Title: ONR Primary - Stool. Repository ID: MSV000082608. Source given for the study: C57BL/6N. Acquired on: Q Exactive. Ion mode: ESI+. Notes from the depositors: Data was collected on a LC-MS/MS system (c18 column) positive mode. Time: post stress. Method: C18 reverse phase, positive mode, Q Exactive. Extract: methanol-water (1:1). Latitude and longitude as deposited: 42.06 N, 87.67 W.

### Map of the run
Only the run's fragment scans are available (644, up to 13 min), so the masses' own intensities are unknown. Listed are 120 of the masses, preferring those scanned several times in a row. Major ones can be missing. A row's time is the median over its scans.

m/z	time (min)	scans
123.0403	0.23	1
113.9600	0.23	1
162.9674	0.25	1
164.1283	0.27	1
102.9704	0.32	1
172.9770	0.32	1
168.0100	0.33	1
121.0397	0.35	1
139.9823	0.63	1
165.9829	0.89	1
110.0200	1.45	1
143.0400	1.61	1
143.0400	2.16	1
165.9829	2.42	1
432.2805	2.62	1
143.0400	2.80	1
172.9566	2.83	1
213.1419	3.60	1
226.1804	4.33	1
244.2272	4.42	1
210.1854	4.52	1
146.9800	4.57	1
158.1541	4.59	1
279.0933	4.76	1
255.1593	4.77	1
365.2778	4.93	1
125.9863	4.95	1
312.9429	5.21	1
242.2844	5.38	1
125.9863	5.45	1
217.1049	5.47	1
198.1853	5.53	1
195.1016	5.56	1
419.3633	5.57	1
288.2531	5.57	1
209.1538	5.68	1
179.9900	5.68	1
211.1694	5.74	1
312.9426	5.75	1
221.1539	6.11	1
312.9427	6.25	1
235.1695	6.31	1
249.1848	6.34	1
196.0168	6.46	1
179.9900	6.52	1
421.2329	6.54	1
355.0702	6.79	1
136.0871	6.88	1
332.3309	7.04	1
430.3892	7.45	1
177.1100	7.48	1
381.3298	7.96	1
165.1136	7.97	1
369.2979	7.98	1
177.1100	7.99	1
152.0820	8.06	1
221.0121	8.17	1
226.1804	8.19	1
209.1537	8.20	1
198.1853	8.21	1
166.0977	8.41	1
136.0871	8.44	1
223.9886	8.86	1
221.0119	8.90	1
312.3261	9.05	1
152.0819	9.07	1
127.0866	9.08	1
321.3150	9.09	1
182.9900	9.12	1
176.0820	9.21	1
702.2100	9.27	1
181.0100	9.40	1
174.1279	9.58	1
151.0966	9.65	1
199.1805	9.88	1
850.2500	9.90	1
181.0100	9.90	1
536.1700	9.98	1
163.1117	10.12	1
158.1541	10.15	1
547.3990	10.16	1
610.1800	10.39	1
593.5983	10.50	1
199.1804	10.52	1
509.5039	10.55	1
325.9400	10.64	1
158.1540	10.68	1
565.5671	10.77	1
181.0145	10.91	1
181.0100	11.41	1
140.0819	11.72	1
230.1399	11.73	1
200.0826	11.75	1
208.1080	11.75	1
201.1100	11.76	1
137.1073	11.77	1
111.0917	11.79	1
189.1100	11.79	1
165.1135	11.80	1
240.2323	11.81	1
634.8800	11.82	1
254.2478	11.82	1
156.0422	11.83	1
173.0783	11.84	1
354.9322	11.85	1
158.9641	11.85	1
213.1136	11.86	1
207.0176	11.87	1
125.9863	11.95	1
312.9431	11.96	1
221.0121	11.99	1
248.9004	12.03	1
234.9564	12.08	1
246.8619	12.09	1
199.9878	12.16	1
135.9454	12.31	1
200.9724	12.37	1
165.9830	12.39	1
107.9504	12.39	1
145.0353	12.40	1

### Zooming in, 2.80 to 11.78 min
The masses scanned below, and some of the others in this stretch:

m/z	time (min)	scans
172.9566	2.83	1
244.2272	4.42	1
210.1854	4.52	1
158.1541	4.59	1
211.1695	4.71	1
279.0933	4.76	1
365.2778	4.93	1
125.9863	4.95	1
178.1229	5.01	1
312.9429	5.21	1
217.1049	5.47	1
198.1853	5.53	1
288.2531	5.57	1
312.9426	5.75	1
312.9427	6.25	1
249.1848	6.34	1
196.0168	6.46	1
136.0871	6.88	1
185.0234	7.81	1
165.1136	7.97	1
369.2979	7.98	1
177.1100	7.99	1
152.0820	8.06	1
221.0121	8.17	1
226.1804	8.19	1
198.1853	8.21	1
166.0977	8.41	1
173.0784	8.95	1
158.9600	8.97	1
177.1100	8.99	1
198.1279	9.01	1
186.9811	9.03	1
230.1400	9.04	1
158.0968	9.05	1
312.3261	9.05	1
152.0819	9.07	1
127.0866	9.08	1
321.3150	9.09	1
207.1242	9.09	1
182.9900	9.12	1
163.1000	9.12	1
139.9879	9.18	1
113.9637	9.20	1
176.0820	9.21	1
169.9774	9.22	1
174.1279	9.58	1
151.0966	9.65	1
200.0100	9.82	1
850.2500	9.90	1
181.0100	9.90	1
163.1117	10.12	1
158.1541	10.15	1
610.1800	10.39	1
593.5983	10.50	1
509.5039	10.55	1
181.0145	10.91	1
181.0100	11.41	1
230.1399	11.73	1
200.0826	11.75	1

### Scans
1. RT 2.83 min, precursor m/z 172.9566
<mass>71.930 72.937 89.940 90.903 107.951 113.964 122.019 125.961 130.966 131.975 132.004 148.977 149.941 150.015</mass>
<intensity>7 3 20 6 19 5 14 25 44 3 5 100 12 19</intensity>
Reads as inorganic or metal-containing ion.

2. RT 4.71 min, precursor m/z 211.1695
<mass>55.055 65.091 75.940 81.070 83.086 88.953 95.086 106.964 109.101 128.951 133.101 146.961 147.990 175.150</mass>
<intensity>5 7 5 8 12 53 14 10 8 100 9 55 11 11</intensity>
Ion formula probably C13H23O2+. Some main peaks are unassigned, so the spectrum may be mixed.

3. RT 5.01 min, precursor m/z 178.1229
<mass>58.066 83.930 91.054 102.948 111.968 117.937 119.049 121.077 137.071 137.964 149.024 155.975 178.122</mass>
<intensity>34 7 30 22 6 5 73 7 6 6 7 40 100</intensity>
Ion C11H16NO+, likely [M]+ of C11H16NO; structure open.
Structure candidates for C11H16NO [M]+, most likely first: 0.15 trimethyl(phenacyl)azanium, C[N+](C)(C)CC(=O)c1ccccc1 | 0.13 (2-formylphenyl)methyl-trimethylazanium, C[N+](C)(C)Cc1ccccc1C=O | 0.04 (4-formylphenyl)methyl-trimethylazanium, C[N+](C)(C)Cc1ccc(C=O)cc1 | 0.68 something else
Peak formulas, by exact mass: m/z 58.066 C3H8N+ | m/z 91.054 C7H7+ | m/z 119.049 C8H7O+ | m/z 178.122 C11H16NO+ (precursor)

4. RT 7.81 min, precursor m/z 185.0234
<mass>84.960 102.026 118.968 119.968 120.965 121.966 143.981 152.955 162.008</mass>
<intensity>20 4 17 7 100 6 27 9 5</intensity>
Reads as inorganic or metal-containing ion.

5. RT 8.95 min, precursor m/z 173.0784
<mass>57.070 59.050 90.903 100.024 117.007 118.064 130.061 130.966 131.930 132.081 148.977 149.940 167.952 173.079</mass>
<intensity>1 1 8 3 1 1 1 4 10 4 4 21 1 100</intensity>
Reads as inorganic or metal-containing ion.

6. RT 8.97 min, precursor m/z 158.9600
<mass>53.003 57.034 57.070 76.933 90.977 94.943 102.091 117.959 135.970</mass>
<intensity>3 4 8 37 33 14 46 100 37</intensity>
Reads as inorganic or metal-containing ion.

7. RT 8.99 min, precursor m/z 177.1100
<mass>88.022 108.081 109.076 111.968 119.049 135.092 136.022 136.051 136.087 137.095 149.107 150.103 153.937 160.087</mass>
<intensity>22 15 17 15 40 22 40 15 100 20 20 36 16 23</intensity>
Unknown.

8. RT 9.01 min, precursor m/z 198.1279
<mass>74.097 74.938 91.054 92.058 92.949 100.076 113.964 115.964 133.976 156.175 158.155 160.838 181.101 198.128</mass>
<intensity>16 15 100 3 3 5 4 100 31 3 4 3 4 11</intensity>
Ion formula C14H16N+; adduct and structure open.

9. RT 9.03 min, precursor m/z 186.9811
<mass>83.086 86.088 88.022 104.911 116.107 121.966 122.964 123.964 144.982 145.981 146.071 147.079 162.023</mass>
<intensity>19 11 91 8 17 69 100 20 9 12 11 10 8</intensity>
Neutral losses: CH2O2 + H2O to 122.964.

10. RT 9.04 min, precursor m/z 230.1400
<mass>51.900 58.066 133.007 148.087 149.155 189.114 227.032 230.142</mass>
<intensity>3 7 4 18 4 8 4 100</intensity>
No confident match or formula.

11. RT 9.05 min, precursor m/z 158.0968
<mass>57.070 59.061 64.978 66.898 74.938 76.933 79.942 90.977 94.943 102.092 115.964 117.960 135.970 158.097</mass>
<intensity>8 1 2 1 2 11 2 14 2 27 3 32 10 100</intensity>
Reads as inorganic or metal-containing ion.

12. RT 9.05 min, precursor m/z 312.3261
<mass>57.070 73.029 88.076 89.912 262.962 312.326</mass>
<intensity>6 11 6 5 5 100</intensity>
Ion C20H42NO+, likely [M+H]+ of C20H41NO; structure open.

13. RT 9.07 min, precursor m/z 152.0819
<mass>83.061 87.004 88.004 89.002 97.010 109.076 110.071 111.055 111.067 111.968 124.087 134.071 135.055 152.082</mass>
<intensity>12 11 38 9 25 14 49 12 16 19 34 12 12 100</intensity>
Ion formula probably C7H10N3O+.

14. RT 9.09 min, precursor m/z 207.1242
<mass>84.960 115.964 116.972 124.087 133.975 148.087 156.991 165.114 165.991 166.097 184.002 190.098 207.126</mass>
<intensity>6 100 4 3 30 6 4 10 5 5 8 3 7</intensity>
Ion formula probably C10H15N4O+. Another ion of the same compound would help confirm this. Some main peaks are unassigned, so the spectrum may be mixed.

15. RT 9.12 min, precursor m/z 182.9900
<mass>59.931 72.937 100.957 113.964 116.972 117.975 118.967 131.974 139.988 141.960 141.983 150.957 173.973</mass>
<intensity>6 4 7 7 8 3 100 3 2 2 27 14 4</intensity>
Reads as inorganic or metal-containing ion.

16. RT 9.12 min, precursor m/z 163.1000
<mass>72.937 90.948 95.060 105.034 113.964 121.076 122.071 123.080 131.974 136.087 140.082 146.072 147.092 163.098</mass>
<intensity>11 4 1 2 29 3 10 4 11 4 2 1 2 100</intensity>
Not annotated.

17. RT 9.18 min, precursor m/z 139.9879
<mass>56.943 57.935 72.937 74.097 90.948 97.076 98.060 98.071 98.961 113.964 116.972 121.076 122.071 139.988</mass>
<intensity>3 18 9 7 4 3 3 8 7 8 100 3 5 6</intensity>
Reads as nickel adduct ion (NiC4H6N2+).

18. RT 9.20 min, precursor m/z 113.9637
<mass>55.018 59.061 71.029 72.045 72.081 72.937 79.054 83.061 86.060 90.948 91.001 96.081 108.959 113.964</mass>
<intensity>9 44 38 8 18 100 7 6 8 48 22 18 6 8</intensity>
Reads as iron adduct ion (FeC2H4NO+). A better scan would help confirm this.

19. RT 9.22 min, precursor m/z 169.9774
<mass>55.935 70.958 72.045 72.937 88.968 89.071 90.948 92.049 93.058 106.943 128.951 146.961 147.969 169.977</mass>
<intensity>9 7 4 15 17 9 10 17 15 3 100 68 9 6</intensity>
Reads as inorganic or metal-containing ion.

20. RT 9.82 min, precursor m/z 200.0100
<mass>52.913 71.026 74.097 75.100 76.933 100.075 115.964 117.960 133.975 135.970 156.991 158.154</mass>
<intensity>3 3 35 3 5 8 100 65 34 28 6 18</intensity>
Reads as inorganic or metal-containing ion.

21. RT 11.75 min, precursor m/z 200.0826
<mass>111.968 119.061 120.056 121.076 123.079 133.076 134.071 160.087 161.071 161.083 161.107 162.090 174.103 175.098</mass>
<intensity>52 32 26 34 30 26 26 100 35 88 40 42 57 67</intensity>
Not annotated.

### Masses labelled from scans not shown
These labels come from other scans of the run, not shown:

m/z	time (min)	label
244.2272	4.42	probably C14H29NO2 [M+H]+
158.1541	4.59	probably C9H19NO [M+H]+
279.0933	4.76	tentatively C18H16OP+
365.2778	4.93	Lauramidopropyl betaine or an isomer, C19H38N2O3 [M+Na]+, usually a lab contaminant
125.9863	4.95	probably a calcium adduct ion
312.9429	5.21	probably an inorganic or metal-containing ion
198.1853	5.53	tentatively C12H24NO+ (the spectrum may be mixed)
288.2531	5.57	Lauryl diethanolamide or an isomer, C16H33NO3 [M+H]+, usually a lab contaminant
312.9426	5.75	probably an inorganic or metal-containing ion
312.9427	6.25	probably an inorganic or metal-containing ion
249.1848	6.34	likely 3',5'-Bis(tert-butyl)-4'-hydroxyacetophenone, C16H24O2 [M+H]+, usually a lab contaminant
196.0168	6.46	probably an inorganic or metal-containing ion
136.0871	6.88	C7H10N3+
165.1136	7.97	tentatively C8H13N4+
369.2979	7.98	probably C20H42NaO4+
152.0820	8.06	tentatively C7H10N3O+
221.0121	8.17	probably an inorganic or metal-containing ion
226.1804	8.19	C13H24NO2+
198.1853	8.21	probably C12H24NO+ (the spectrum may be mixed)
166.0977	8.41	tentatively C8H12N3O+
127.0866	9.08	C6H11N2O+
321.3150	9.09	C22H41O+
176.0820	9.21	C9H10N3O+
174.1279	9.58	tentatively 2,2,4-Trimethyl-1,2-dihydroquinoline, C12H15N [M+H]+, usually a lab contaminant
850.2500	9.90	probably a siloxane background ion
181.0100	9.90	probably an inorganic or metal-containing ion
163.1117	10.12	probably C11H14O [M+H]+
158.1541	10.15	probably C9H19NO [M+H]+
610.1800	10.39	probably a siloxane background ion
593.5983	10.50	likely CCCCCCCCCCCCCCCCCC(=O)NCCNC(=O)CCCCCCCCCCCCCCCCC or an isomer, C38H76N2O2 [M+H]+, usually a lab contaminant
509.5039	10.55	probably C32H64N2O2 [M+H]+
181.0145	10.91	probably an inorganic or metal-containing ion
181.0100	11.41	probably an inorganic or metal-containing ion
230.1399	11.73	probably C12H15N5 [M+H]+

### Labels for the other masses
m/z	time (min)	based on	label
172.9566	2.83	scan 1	probably an inorganic or metal-containing ion
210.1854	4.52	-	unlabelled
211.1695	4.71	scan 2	tentatively C13H23O2+ (the spectrum may be mixed)
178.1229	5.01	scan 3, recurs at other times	probably C11H16NO [M]+ (perhaps background, or a peak's tail)
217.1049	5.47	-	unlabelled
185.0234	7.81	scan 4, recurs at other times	probably an inorganic or metal-containing ion (perhaps background, or a peak's tail)
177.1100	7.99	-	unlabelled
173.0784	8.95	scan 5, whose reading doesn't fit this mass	unlabelled
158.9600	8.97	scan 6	probably an inorganic or metal-containing ion
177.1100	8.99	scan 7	unlabelled
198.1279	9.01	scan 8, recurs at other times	probably C14H16N+ (perhaps background, or a peak's tail)
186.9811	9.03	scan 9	unlabelled
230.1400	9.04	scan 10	unlabelled
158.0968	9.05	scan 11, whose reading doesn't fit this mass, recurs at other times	unlabelled (perhaps background, or a peak's tail)
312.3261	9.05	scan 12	probably C20H41NO [M+H]+
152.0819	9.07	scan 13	tentatively C7H10N3O+
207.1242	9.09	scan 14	tentatively C10H15N4O+ (the spectrum may be mixed)
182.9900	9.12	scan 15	probably an inorganic or metal-containing ion
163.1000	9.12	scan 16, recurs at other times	unlabelled (perhaps background, or a peak's tail)
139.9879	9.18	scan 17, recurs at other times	probably a nickel adduct ion (perhaps background, or a peak's tail)
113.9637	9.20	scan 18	probably an iron adduct ion
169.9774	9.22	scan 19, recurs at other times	probably an inorganic or metal-containing ion (perhaps background, or a peak's tail)
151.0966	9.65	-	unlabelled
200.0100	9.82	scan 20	probably an inorganic or metal-containing ion
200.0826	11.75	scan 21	unlabelled